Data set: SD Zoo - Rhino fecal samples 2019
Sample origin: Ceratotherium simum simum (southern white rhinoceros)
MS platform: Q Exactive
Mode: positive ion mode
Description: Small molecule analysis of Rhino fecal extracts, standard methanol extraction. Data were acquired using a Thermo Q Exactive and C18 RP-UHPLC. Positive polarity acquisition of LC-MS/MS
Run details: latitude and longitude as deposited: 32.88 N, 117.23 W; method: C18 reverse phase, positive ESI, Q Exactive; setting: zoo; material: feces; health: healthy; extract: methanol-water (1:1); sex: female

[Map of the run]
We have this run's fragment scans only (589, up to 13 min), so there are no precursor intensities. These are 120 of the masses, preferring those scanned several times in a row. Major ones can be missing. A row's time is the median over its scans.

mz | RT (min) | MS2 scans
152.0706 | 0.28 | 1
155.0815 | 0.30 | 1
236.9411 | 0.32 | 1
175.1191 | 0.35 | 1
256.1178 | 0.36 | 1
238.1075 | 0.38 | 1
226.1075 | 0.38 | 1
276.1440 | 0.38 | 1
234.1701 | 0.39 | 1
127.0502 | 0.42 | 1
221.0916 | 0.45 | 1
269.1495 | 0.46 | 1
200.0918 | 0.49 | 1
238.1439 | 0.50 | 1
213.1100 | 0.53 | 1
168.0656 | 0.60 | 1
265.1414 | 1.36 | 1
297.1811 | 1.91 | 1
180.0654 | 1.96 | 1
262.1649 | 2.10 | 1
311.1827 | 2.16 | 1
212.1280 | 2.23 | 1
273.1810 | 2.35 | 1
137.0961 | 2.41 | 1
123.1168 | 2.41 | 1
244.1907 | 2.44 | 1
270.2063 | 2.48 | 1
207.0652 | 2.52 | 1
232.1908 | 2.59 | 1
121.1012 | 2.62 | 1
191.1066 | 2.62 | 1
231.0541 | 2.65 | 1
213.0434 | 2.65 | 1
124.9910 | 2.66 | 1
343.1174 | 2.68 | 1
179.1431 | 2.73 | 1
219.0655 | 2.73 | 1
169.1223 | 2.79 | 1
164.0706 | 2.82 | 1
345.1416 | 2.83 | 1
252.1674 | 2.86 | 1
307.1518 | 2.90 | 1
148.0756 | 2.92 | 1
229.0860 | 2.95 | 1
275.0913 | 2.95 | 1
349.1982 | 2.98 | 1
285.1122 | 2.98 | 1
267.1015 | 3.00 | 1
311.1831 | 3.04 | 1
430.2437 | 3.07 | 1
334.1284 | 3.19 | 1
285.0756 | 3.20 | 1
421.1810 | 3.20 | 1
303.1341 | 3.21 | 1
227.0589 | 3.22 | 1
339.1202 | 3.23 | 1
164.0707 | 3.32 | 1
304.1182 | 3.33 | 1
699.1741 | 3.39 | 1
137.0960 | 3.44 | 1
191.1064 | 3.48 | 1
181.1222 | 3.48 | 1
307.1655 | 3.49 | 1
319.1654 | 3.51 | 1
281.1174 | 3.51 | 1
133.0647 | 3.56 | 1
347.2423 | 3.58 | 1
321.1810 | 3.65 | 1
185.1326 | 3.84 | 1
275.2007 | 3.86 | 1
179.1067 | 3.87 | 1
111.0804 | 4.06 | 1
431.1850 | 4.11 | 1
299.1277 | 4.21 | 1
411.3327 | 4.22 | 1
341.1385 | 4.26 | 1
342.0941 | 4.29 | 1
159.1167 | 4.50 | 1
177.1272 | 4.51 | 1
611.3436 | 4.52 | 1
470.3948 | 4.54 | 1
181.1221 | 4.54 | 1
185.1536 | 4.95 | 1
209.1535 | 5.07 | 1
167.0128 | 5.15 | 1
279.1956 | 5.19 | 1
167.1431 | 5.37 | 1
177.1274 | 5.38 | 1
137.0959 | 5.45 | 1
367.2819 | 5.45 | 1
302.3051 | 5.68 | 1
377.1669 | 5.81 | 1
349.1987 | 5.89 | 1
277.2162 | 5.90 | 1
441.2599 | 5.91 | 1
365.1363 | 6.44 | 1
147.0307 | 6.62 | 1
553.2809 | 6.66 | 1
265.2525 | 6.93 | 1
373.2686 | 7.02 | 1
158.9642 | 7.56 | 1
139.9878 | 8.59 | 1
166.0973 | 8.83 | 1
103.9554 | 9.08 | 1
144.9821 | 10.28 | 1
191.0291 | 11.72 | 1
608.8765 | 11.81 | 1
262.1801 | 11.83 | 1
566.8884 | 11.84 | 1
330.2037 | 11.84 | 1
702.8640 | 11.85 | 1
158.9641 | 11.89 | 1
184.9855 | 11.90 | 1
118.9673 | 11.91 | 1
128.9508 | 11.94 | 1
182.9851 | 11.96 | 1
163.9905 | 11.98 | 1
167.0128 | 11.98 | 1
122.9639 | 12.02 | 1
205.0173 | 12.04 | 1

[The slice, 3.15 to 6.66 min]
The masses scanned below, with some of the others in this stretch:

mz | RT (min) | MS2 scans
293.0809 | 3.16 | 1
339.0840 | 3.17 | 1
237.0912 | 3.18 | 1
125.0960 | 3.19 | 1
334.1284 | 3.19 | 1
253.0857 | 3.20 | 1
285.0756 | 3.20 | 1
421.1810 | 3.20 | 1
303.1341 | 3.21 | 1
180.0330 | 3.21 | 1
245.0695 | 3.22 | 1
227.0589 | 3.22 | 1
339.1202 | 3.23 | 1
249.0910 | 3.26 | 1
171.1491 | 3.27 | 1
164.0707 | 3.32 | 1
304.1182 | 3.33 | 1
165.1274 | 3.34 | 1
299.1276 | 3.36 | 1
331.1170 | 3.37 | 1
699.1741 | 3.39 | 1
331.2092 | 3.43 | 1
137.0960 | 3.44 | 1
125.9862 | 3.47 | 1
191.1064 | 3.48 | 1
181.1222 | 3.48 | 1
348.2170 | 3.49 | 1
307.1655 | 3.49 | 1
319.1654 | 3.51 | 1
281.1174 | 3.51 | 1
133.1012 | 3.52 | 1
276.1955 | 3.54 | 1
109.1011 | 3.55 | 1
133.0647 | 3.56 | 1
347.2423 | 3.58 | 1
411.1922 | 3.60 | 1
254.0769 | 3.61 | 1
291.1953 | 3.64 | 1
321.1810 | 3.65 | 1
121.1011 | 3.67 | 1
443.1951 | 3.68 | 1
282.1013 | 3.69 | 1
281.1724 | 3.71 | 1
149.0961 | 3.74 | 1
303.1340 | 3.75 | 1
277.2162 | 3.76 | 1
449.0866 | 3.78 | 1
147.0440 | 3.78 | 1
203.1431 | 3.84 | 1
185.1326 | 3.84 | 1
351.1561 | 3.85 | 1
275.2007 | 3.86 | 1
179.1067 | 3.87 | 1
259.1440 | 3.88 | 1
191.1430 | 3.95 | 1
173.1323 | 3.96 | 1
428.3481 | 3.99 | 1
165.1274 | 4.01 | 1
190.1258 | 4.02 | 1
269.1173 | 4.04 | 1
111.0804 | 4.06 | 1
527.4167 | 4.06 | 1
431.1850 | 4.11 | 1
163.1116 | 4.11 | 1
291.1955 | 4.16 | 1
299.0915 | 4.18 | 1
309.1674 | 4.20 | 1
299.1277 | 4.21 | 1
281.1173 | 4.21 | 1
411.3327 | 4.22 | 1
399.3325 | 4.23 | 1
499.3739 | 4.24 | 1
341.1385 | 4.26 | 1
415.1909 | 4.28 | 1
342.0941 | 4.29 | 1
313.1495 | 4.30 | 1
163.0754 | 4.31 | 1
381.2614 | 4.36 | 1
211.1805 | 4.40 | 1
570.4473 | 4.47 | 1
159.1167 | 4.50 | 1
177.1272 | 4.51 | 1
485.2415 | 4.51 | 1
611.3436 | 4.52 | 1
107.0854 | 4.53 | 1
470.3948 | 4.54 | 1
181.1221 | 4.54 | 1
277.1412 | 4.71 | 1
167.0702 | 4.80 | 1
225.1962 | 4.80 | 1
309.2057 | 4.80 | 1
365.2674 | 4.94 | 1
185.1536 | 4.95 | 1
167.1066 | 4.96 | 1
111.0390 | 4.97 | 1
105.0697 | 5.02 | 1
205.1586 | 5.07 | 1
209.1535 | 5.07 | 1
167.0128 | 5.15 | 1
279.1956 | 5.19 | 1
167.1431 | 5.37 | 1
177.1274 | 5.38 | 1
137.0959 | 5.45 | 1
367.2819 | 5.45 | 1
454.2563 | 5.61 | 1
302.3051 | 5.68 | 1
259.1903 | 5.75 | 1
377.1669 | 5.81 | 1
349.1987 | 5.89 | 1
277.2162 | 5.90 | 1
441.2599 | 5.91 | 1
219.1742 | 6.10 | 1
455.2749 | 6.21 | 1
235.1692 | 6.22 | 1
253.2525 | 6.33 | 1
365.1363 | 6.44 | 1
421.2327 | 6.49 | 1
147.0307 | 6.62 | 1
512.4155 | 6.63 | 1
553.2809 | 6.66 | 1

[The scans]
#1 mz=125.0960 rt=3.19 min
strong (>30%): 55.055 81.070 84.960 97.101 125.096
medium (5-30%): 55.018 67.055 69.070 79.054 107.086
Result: C8H13O+; most likely C8H12O as [M+H]+. No structure assigned.
Fragment ions: 125.096: C8H13O+ (precursor); 107.086: C8H11+ loss of H2O; 97.101: C7H13+ loss of CO; 81.070: C6H9+ loss of C2H4O; 79.054: C6H7+ loss of C2H6O; 69.070: C5H9+ loss of C3H4O; 67.055: C5H7+ loss of C3H6O; 55.055: C4H7+ loss of C4H6O; 55.018: C3H3O+ loss of C5H10

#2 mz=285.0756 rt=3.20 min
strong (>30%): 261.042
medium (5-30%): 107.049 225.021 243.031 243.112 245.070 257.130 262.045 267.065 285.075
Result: The ion is C16H13O5+. This scan alone may not settle the call. Some main peaks are unassigned, so the spectrum may be mixed.

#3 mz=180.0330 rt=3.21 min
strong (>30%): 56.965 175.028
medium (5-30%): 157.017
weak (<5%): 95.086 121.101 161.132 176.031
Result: Likely calcium adduct ion: CaC7H10NO2+.

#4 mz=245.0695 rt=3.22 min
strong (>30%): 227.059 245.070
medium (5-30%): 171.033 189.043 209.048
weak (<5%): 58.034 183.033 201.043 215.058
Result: Reads as metal adduct ion.

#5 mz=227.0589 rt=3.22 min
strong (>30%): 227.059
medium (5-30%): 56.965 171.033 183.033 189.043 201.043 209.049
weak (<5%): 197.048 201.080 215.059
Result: Reads as metal adduct ion.

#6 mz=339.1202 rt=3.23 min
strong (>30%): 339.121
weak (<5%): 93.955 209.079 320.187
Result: Best ion formula, uncertain: C18H20NaO5+.

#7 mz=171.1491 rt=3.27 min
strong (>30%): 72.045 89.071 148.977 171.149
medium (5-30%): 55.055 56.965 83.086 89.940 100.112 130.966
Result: C9H19N2O+; most likely C9H18N2O as [M+H]+. No structure assigned.
Fragment ions: 171.149: C9H19N2O+ (precursor); 100.112: C6H14N+ loss of C3H5NO; 89.071: C3H9N2O+ loss of C6H10; 83.086: C6H11+ loss of C3H8N2O; 72.045: C3H6NO+ loss of C6H13N; 55.055: C4H7+ loss of C5H12N2O
Chance of each structure for C9H18N2O [M+H]+: 3-Cyclohexyl-1,1-dimethylurea, CN(C)C(=O)NC1CCCCC1, p=27%; other, p=73%

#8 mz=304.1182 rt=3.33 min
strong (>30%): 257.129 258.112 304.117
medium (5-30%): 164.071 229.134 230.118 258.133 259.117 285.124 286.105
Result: Losses from the precursor: CH2O2 to 258.112, C2H2O3 to 230.118.

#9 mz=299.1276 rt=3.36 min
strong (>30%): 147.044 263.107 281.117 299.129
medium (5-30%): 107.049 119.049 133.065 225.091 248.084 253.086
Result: [M+H]+ of C18H18O4, probably Enterolactone, O=C1OCC(Cc2cccc(O)c2)C1Cc1cccc(O)c1.
Fragment ions: 299.129: C18H19O4+ (precursor); 281.117: C18H17O3+ loss of H2O; 263.107: C18H15O2+ loss of 2 H2O; 253.086: C16H13O3+ loss of C2H6O; 248.084: C17H12O2+•; 225.091: C15H13O2+ loss of C3H6O2; 147.044: C9H7O2+ loss of C9H12O2; 133.065: C9H9O+ loss of C9H10O3; 119.049: C8H7O+ loss of C10H12O3; 107.049: C7H7O+ (piece *Cc1cccc(O)c1)
Chance of each structure for C18H18O4 [M+H]+: Enterolactone, O=C1OCC(Cc2cccc(O)c2)C1Cc1cccc(O)c1, p=74%; other, p=26%

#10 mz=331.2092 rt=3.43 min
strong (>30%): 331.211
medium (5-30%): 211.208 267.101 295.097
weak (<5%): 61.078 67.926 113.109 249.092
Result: The ion is C15H32NaO6+. This ion alone may not settle the call.

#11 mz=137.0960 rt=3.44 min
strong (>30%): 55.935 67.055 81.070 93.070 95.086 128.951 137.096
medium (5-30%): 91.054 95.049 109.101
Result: The ion is C9H13O+.
Fragment ions: 137.096: C9H13O+ (precursor); 109.101: C8H13+ loss of CO; 95.086: C7H11+ loss of C2H2O; 95.049: C6H7O+ loss of C3H6; 93.070: C7H9+ loss of C2H4O; 91.054: C7H7+ loss of C2H6O; 81.070: C6H9+ loss of C3H4O; 67.055: C5H7+ loss of C4H6O

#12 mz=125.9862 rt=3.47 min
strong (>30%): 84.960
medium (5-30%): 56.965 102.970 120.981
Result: Likely calcium adduct ion: CaC3H4NO2+.

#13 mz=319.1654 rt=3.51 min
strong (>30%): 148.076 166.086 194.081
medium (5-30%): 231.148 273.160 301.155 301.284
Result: C17H23N2O4+; most likely C17H22N2O4 as [M+H]+. No structure assigned.
Fragment ions: 301.155: C17H21N2O3+ loss of H2O; 273.160: C16H21N2O2+ loss of CH2O2; 194.081: C10H12NO3+ loss of C7H11NO; 166.086: C9H12NO2+ loss of C8H11NO2; 148.076: C9H10NO+ loss of C8H13NO3

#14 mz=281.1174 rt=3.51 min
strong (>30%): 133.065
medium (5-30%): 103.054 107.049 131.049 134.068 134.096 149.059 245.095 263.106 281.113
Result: The ion is C18H17O3+. Likely class: Furanoid lignans.
Fragment ions: 263.106: C18H15O2+ loss of H2O; 149.059: C9H9O2+ loss of C9H8O; 133.065: C9H9O+ loss of C9H8O2; 131.049: C9H7O+ loss of C9H10O2; 107.049: C7H7O+ loss of C11H10O2; 103.054: C8H7+ loss of C10H10O3

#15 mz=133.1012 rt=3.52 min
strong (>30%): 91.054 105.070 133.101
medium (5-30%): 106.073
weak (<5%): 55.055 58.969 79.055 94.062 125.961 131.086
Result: The ion is C10H13+.
Fragment ions: 133.101: C10H13+ (precursor); 105.070: C8H9+ loss of C2H4; 91.054: C7H7+ loss of C3H6; 79.055: C6H7+ loss of C4H6

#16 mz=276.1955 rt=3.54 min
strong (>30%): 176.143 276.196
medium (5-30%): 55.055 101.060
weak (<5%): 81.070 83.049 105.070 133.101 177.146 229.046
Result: The ion is C17H26NO2+.
Fragment ions: 276.196: C17H26NO2+ (precursor); 176.143: C12H18N+ loss of C5H8O2; 133.101: C10H13+ loss of C7H13NO2; 105.070: C8H9+ loss of C9H17NO2; 101.060: C5H9O2+ loss of C12H17N; 83.049: C5H7O+ loss of C12H19NO; 81.070: C6H9+ loss of C11H17NO2; 55.055: C4H7+

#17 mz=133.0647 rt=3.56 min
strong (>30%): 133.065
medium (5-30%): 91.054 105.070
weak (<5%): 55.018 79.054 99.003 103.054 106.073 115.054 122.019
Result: The ion is C9H9O+.
Fragment ions: 133.065: C9H9O+ (precursor); 115.054: C9H7+ loss of H2O; 105.070: C8H9+ loss of CO; 103.054: C8H7+ loss of CH2O; 91.054: C7H7+ loss of C2H2O; 79.054: C6H7+ loss of C3H2O; 55.018: C3H3O+ loss of C6H6

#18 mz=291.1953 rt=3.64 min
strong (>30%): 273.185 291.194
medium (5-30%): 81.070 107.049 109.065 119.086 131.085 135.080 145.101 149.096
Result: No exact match. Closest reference: 8-[3-oxo-2-[(E)-pent-2-enyl]cyclopenten-1-yl]octanoic acid, CCC=CCC1=C(CCCCCCCC(=O)O)CCC1=O ([M+H]+ 293.2111), shifted by -2.0157 (-H2). That gives C18H26O3 ([M+H]+). Most simply two fewer hydrogens (one more ring or double bond), position undetermined. The formula is firmer than the structure.
Fragment ions: 291.194: C18H27O3+ (precursor); 273.185: C18H25O2+ loss of H2O; 149.096: C10H13O+ loss of C8H14O2; 145.101: C11H13+ loss of C7H14O3; 135.080: C9H11O+ loss of C9H16O2; 131.085: C10H11+ loss of C8H16O3; 119.086: C9H11+ loss of C9H16O3; 109.065: C7H9O+ loss of C11H18O2; 107.049: C7H7O+ loss of C11H20O2; 81.070: C6H9+

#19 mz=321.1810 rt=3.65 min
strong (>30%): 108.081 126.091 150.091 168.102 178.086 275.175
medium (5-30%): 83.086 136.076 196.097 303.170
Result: C17H25N2O4+; most likely C17H24N2O4 as [M+H]+. No structure assigned.
Fragment ions: 303.170: C17H23N2O3+ loss of H2O; 275.175: C16H23N2O2+ loss of CH2O2; 196.097: C10H14NO3+ loss of C7H11NO; 178.086: C10H12NO2+ loss of C7H13NO2; 168.102: C9H14NO2+ loss of C8H11NO2; 150.091: C9H12NO+ loss of C8H13NO3; 136.076: C8H10NO+ loss of C9H15NO3; 126.091: C7H12NO+ loss of C10H13NO3; 108.081: C7H10N+; 83.086: C6H11+

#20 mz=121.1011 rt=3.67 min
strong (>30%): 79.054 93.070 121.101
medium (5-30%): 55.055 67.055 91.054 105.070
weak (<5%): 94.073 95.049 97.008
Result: The ion is C9H13+. May be an in-source fragment.
Fragment ions: 121.101: C9H13+ (precursor); 105.070: C8H9+ loss of CH4; 93.070: C7H9+ loss of C2H4; 91.054: C7H7+ loss of C2H6; 79.054: C6H7+ loss of C3H6; 67.055: C5H7+ loss of C4H6; 55.055: C4H7+ loss of C5H6

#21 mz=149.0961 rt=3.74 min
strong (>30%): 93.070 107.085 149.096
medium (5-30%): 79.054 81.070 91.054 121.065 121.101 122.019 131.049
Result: The ion is C10H13O+.
Fragment ions: 149.096: C10H13O+ (precursor); 121.101: C9H13+ loss of CO; 121.065: C8H9O+ loss of C2H4; 107.085: C8H11+ loss of C2H2O; 93.070: C7H9+ loss of C3H4O; 91.054: C7H7+ loss of C3H6O; 81.070: C6H9+ loss of C4H4O; 79.054: C6H7+ loss of C4H6O

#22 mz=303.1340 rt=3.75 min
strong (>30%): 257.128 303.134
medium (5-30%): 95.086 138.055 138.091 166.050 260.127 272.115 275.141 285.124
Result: C16H19N2O4+; most likely C16H18N2O4 as [M+H]+. No structure assigned.
Fragment ions: 303.134: C16H19N2O4+ (precursor); 285.124: C16H17N2O3+ loss of H2O; 272.115: C15H16N2O3+•; 257.128: C15H17N2O2+ loss of CH2O2; 166.050: C8H8NO3+ loss of C8H11NO; 138.091: C8H12NO+ loss of C8H7NO3; 138.055: C7H8NO2+ loss of C9H11NO2; 95.086: C7H11+

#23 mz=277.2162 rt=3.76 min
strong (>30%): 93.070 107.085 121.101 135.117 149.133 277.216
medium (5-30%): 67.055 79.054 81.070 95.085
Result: The ion is C18H29O2+.
Fragment ions: 277.216: C18H29O2+ (precursor); 149.133: C11H17+ loss of C7H12O2; 135.117: C10H15+ loss of C8H14O2; 121.101: C9H13+ loss of C9H16O2; 107.085: C8H11+ loss of C10H18O2; 95.085: C7H11+ loss of C11H18O2; 93.070: C7H9+ loss of C11H20O2; 81.070: C6H9+ loss of C12H20O2; 79.054: C6H7+ loss of C12H22O2; 67.055: C5H7+

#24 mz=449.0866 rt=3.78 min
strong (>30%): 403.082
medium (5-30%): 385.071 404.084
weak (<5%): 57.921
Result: C24H17O9+; most likely C24H16O9 as [M+H]+. No structure assigned.
Fragment ions: 403.082: C23H15O7+ loss of CH2O2; 385.071: C23H13O6+ loss of CH2O2 + H2O
Chance of each structure for C24H16O9 [M+H]+: CC(C(=O)O)c1c(O)cc2c(c1C(=O)O)C1(OC(=O)c3ccccc31)c1ccc(O)cc1O2, p=4%; 11-O-Demethyl-6-deoxypradinone I, Cc1cc2c(c(O)c1C(=O)O)-c1c(cc3c(c1O)C(=O)c1cc(O)cc(O)c1C3=O)CC2O, p=4%; CC(C(=O)O)c1ccc2c(c1C(=O)O)C(=O)OC21c2ccc(O)cc2Oc2cc(O)ccc21, p=4%; other, p=88%

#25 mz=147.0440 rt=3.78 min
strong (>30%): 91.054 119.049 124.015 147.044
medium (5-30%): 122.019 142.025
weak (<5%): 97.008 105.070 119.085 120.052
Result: The ion is C9H7O2+.
Fragment ions: 147.044: C9H7O2+ (precursor); 119.049: C8H7O+ loss of CO; 91.054: C7H7+ loss of C2O2

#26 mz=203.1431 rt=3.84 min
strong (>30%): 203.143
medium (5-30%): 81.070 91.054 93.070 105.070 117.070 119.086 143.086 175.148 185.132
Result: The ion is C14H19O+.
Fragment ions: 203.143: C14H19O+ (precursor); 185.132: C14H17+ loss of H2O; 175.148: C13H19+ loss of CO; 143.086: C11H11+ loss of C3H8O; 119.086: C9H11+ loss of C5H8O; 117.070: C9H9+ loss of C5H10O; 105.070: C8H9+ loss of C6H10O; 93.070: C7H9+ loss of C7H10O; 91.054: C7H7+ loss of C7H12O; 81.070: C6H9+ loss of C8H10O

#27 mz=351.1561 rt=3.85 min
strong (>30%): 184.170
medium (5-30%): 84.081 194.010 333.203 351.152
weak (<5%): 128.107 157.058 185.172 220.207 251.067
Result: C18H27N2OS2+; most likely C18H26N2OS2 as [M+H]+. No structure assigned.
Fragment ions: 194.010: C9H8NS2+ loss of C9H19NO; 184.170: C11H22NO+ loss of C7H5NS2; 128.107: C7H14NO+; 84.081: C5H10N+
Chance of each structure for C18H26N2OS2 [M+H]+: CC1(C)CC(O)CC(C)(C)N1CCSc1nc2ccccc2s1 (in silico), p=21%; other, p=79%

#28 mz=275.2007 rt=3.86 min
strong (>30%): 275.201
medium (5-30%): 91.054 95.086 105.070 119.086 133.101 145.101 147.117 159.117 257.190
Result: The ion is C18H27O2+.
Fragment ions: 275.201: C18H27O2+ (precursor); 257.190: C18H25O+ loss of H2O; 159.117: C12H15+ loss of C6H12O2; 147.117: C11H15+ loss of C7H12O2; 145.101: C11H13+ loss of C7H14O2; 133.101: C10H13+ loss of C8H14O2; 119.086: C9H11+ loss of C9H16O2; 105.070: C8H9+ loss of C10H18O2; 95.086: C7H11+ loss of C11H16O2; 91.054: C7H7+ loss of C11H20O2

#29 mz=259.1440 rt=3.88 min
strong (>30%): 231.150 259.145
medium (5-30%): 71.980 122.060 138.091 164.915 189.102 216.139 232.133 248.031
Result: The ion is C15H19N2O2+.
Fragment ions: 259.145: C15H19N2O2+ (precursor); 232.133: C14H18NO2+ loss of HCN; 231.150: C14H19N2O+ loss of CO; 189.102: C11H13N2O+ loss of C4H6O; 138.091: C8H12NO+ loss of C7H7NO; 122.060: C7H8NO+ loss of C8H11NO

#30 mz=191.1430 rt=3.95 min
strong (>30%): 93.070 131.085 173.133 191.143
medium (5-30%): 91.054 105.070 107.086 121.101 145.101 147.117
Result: The ion is C13H19O+.
Fragment ions: 191.143: C13H19O+ (precursor); 173.133: C13H17+ loss of H2O; 147.117: C11H15+ loss of C2H4O; 145.101: C11H13+ loss of C2H6O; 131.085: C10H11+ loss of C3H8O; 121.101: C9H13+ loss of C4H6O; 107.086: C8H11+ loss of C5H8O; 105.070: C8H9+ loss of C5H10O; 93.070: C7H9+ loss of C6H10O; 91.054: C7H7+ loss of C6H12O

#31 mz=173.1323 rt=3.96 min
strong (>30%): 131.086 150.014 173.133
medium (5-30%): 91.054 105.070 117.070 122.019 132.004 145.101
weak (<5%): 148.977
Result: The ion is C13H17+.
Fragment ions: 173.133: C13H17+ (precursor); 145.101: C11H13+ loss of C2H4; 131.086: C10H11+ loss of C3H6; 117.070: C9H9+ loss of C4H8; 105.070: C8H9+ loss of C5H8; 91.054: C7H7+ loss of C6H10
Chance of each structure for C13H18O [M+H-H2O]+: 1,4,4-trimethyl-2,3-dihydronaphthalen-1-ol, CC1(C)CCC(C)(O)c2ccccc21, p=6%; 2-(5,6,7,8-tetrahydronaphthalen-2-yl)propan-2-ol, CC(C)(O)c1ccc2c(c1)CCCC2, p=4%; 2-(5,6,7,8-tetrahydronaphthalen-1-yl)propan-2-ol, CC(C)(O)c1cccc2c1CCCC2, p=3%; other, p=87%

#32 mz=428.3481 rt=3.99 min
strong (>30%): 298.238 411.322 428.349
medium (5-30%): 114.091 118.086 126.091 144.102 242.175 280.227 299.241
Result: Best ion formula, uncertain: C23H46N3O4+.
Fragment ions: 428.349: C23H46N3O4+ (precursor); 411.322: C23H43N2O4+ loss of NH3; 298.238: C17H32NO3+ loss of C6H14N2O; 280.227: C17H30NO2+ loss of C6H16N2O2; 242.175: C13H24NO3+ loss of C10H22N2O; 144.102: C7H14NO2+; 126.091: C7H12NO+; 118.086: C5H12NO2+; 114.091: C6H12NO+
Chance of each structure for C23H45N3O4 [M+H]+: CC(=O)NCCCCNCCCNC(=O)CCCCCCCCCCCCC(=O)O (in silico), p=18%; other, p=82%

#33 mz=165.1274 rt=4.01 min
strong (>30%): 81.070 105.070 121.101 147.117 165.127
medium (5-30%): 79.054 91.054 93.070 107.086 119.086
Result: The ion is C11H17O+.
Fragment ions: 165.127: C11H17O+ (precursor); 147.117: C11H15+ loss of H2O; 121.101: C9H13+ loss of C2H4O; 119.086: C9H11+ loss of C2H6O; 107.086: C8H11+ loss of C3H6O; 105.070: C8H9+ loss of C3H8O; 93.070: C7H9+ loss of C4H8O; 91.054: C7H7+ loss of C4H10O; 81.070: C6H9+ loss of C5H8O; 79.054: C6H7+ loss of C5H10O

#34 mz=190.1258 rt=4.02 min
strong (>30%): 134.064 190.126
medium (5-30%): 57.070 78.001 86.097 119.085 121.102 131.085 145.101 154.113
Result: The ion is C9H20NOS+.
Fragment ions: 190.126: C9H20NOS+ (precursor); 134.064: C5H12NOS+ loss of C4H8; 121.102: C9H13+; 86.097: C5H12N+ loss of C4H8OS; 78.001: CH4NOS+ loss of C8H16; 57.070: C4H9+ loss of C5H11NOS

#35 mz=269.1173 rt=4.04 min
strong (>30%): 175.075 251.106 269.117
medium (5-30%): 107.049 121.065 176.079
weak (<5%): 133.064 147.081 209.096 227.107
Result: The ion is C17H17O3+.
Fragment ions: 269.117: C17H17O3+ (precursor); 251.106: C17H15O2+ loss of H2O; 227.107: C15H15O2+ loss of C2H2O; 175.075: C11H11O2+ loss of C6H6O; 133.064: C9H9O+ loss of C8H8O2; 121.065: C8H9O+ loss of C9H8O2; 107.049: C7H7O+ loss of C10H10O2

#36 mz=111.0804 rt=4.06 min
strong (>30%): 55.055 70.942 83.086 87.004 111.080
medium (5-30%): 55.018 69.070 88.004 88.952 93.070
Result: The ion is C7H11O+.
Fragment ions: 111.080: C7H11O+ (precursor); 93.070: C7H9+ loss of H2O; 83.086: C6H11+ loss of CO; 69.070: C5H9+ loss of C2H2O; 55.055: C4H7+ loss of C3H4O; 55.018: C3H3O+ loss of C4H8

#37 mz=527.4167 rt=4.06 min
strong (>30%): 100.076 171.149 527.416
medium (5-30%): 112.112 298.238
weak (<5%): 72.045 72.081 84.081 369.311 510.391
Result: Best ion formula, uncertain: C28H55N4O5+. This ion alone may not settle the call.
Fragment ions: 527.416: C28H55N4O5+ (precursor); 298.238: C17H32NO3+; 171.149: C9H19N2O+; 112.112: C7H14N+; 100.076: C5H10NO+

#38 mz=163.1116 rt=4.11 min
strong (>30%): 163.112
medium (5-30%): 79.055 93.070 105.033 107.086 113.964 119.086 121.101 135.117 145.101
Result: The ion is C11H15O+.
Fragment ions: 163.112: C11H15O+ (precursor); 145.101: C11H13+ loss of H2O; 135.117: C10H15+ loss of CO; 121.101: C9H13+ loss of C2H2O; 119.086: C9H11+ loss of C2H4O; 107.086: C8H11+ loss of C3H4O; 105.033: C7H5O+ loss of C4H10; 93.070: C7H9+ loss of C4H6O; 79.055: C6H7+ loss of C5H8O

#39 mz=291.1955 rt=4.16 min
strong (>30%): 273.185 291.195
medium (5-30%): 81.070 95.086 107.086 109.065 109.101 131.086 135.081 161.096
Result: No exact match. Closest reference: FA 18:3;O2 ([M+H-H2O]+ 293.2111), shifted by -2.0157 (-H2). That gives C18H27O3+. The link is tentative.
Fragment ions: 291.195: C18H27O3+ (precursor); 273.185: C18H25O2+ loss of H2O; 161.096: C11H13O+ loss of C7H14O2; 135.081: C9H11O+ loss of C9H16O2; 131.086: C10H11+ loss of C8H16O3; 109.101: C8H13+ loss of C10H14O3; 109.065: C7H9O+ loss of C11H18O2; 107.086: C8H11+ loss of C10H16O3; 95.086: C7H11+ loss of C11H16O3; 81.070: C6H9+

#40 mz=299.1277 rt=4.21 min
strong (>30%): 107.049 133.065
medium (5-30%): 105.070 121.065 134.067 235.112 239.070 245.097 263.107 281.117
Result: Level 2: Enterolactone | C18H18O4 | [M+H]+ | O=C1OCC(Cc2cccc(O)c2)C1Cc1cccc(O)c1.
Fragment ions: 281.117: C18H17O3+ loss of H2O; 263.107: C18H15O2+ loss of 2 H2O; 245.097: C18H13O+ loss of 3 H2O; 235.112: C17H15O+ loss of CH2O2 + H2O; 133.065: C9H9O+ loss of C9H10O3; 121.065: C8H9O+ loss of C10H10O3; 107.049: C7H7O+ (piece *Cc1cccc(O)c1); 105.070: C8H9+ loss of C10H10O4

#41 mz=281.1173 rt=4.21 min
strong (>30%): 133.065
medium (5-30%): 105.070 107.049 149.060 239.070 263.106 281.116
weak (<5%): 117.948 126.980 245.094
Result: Comes out with scan 40, and together they fit one molecule, C18H18O4, as [M+H]+ there and [M+H-H2O]+ here. That would make the ion C18H17O3+.
Fragment ions: 281.116: C18H17O3+ (precursor); 263.106: C18H15O2+ loss of H2O; 239.070: C15H11O3+ loss of C3H6; 149.060: C9H9O2+ loss of C9H8O; 133.065: C9H9O+ loss of C9H8O2; 107.049: C7H7O+ loss of C11H10O2; 105.070: C8H9+ loss of C10H8O3

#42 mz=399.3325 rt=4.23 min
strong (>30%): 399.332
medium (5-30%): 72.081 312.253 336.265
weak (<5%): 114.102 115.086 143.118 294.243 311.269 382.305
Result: C21H43N4O3+; most likely C21H42N4O3 as [M+H]+. No structure assigned.
Fragment ions: 399.332: C21H43N4O3+ (precursor); 336.265: C19H34N3O2+; 312.253: C18H34NO3+ loss of C3H9N3; 311.269: C18H35N2O2+ loss of C3H8N2O; 294.243: C18H32NO2+ loss of C3H11N3O; 143.118: C7H15N2O+; 115.086: C5H11N2O+; 114.102: C5H12N3+; 72.081: C4H10N+

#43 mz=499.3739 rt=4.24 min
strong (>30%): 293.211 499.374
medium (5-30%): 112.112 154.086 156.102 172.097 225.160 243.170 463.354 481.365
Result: The ion is C27H51N2O6+.
Fragment ions: 499.374: C27H51N2O6+ (precursor); 463.354: C27H47N2O4+ loss of 2 H2O; 293.211: C18H29O3+; 243.170: C12H23N2O3+; 225.160: C12H21N2O2+; 172.097: C8H14NO3+; 156.102: C8H14NO2+; 154.086: C8H12NO2+; 112.112: C7H14N+

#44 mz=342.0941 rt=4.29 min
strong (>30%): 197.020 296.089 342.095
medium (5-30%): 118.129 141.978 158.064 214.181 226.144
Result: C14H20N3O3S2+; most likely C14H19N3O3S2 as [M+H]+. No structure assigned.
Fragment ions: 342.095: C14H20N3O3S2+ (precursor); 296.089: C13H18N3OS2+ loss of CH2O2; 197.020: C8H9N2S2+ loss of C6H11NO3; 158.064: C7H12NOS+ loss of C7H8N2O2S; 141.978: C5H4NS2+
Chance of each structure for C14H19N3O3S2 [M+H]+: CCc1nc(C2=NC(C(=O)NC(C(=O)O)C(C)C)CS2)cs1 (in silico), p=11%; other, p=89%

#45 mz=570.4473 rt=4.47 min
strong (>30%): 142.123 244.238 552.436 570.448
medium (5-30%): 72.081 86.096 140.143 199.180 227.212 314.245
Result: C31H60N3O6+; most likely C31H59N3O6 as [M+H]+. No structure assigned.
Fragment ions: 570.448: C31H60N3O6+ (precursor); 552.436: C31H58N3O5+ loss of H2O; 314.245: C16H32N3O3+; 244.238: C13H30N3O+; 227.212: C13H27N2O+; 199.180: C11H23N2O+; 142.123: C8H16NO+; 140.143: C9H18N+; 86.096: C5H12N+; 72.081: C4H10N+

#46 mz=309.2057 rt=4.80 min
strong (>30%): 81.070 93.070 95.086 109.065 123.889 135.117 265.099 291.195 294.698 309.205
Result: The ion is C18H29O4+.
Fragment ions: 309.205: C18H29O4+ (precursor); 291.195: C18H27O3+ loss of H2O; 135.117: C10H15+ loss of C8H14O4; 109.065: C7H9O+; 95.086: C7H11+; 93.070: C7H9+; 81.070: C6H9+

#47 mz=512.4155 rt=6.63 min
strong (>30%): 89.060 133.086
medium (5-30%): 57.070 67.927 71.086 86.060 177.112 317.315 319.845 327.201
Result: C26H58NO8+; most likely C26H54O8 as [M+NH4]+. No structure assigned.
Fragment ions: 327.201: C14H31O8+ loss of C12H27N; 177.112: C8H17O4+; 133.086: C6H13O3+; 89.060: C4H9O2+; 71.086: C5H11+; 57.070: C4H9+

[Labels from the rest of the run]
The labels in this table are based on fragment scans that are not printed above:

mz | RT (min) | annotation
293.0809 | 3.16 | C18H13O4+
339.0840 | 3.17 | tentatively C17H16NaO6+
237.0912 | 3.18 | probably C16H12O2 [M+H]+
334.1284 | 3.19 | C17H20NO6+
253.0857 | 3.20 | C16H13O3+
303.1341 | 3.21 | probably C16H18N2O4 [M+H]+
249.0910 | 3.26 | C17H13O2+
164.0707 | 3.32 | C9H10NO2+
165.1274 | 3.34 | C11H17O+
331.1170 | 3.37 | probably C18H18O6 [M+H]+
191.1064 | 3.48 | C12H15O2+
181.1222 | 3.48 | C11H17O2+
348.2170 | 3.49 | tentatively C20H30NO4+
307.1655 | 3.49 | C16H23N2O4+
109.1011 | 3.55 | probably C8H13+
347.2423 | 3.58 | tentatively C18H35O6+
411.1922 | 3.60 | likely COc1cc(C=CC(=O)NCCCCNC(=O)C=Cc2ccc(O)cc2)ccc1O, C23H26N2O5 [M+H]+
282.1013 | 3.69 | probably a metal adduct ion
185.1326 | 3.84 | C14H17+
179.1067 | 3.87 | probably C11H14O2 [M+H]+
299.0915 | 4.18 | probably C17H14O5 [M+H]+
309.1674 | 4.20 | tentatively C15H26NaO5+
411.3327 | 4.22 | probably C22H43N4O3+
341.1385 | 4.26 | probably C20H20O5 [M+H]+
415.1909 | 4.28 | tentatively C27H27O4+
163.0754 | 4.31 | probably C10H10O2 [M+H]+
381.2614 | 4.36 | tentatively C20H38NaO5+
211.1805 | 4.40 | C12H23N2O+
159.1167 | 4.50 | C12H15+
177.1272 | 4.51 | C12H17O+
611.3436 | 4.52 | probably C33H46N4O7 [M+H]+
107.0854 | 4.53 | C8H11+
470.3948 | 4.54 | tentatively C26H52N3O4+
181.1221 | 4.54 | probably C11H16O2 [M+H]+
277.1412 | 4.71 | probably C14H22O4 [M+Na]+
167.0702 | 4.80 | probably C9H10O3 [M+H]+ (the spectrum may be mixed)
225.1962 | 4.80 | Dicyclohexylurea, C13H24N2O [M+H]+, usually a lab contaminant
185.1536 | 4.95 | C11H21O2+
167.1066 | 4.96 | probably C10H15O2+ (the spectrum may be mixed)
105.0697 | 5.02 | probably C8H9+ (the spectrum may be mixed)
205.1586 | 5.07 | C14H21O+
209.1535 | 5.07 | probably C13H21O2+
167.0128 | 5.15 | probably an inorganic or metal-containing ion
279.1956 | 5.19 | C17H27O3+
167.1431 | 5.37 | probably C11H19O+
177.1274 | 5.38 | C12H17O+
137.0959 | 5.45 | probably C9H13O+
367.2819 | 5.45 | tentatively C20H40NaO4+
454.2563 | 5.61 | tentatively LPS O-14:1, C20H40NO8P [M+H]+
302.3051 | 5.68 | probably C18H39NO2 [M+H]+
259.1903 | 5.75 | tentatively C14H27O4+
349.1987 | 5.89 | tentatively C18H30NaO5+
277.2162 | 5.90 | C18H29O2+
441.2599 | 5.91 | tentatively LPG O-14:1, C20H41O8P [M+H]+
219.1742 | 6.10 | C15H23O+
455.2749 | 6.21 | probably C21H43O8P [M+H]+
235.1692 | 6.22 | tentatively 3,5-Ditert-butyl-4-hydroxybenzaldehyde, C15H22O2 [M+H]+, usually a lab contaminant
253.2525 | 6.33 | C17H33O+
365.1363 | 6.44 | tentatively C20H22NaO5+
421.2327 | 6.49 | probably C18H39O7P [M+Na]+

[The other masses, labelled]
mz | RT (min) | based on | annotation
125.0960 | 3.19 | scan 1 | probably C8H12O [M+H]+
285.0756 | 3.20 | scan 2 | probably C16H13O5+ (the spectrum may be mixed)
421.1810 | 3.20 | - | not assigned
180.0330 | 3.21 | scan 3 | probably a calcium adduct ion
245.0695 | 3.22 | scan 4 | probably a metal adduct ion
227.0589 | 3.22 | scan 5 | probably a metal adduct ion
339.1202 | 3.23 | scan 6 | tentatively C18H20NaO5+
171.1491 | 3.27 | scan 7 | probably C9H18N2O [M+H]+
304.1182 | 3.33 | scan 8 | not assigned
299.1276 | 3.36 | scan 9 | likely Enterolactone, C18H18O4 [M+H]+
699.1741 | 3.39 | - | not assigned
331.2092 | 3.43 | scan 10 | probably C15H32NaO6+
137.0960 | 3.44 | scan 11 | C9H13O+
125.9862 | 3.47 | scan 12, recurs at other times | probably a calcium adduct ion (perhaps background, or a peak's tail)
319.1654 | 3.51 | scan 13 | probably C17H22N2O4 [M+H]+
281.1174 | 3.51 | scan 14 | C18H17O3+
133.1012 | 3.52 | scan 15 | C10H13+
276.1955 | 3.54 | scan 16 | C17H26NO2+
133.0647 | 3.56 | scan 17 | C9H9O+
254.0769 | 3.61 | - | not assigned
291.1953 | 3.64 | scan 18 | probably C18H26O3 [M+H]+
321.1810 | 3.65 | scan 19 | probably C17H24N2O4 [M+H]+
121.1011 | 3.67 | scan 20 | C9H13+
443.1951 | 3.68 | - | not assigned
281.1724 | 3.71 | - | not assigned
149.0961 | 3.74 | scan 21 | C10H13O+
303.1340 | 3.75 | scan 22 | probably C16H18N2O4 [M+H]+
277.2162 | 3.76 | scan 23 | C18H29O2+
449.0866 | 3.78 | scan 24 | probably C24H16O9 [M+H]+
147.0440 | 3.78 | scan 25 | C9H7O2+
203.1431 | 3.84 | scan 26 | C14H19O+
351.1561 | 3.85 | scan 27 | probably C18H26N2OS2 [M+H]+
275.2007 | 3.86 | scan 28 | C18H27O2+
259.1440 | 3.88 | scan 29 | C15H19N2O2+
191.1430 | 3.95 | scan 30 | C13H19O+
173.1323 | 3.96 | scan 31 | C13H17+
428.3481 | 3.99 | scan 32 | tentatively C23H46N3O4+
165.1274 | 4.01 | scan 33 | C11H17O+
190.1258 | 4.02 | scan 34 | C9H20NOS+
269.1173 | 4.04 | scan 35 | C17H17O3+
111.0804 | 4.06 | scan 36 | C7H11O+
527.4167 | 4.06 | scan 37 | tentatively C28H55N4O5+
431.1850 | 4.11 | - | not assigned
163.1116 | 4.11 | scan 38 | C11H15O+
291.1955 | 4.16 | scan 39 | C18H27O3+
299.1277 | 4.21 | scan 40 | putatively Enterolactone, C18H18O4 [M+H]+
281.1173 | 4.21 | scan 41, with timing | probably [M+H-H2O]+ of the molecule that gives 299.1277 (putatively Enterolactone)
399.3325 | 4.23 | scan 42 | probably C21H42N4O3 [M+H]+
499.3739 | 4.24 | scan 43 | C27H51N2O6+
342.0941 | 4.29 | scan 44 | probably C14H19N3O3S2 [M+H]+
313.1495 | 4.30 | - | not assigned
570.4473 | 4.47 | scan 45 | probably C31H59N3O6 [M+H]+
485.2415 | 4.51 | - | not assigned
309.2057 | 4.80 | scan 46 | C18H29O4+
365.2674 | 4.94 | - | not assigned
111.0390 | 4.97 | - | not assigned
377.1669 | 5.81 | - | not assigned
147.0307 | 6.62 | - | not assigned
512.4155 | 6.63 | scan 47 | probably C26H54O8 [M+NH4]+
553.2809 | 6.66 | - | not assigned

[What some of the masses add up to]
- At 4.21 min, 2 masses probably come from one molecule, putatively Enterolactone (C18H18O4): 299.1277 [M+H]+ and 281.1173 [M+H-H2O]+.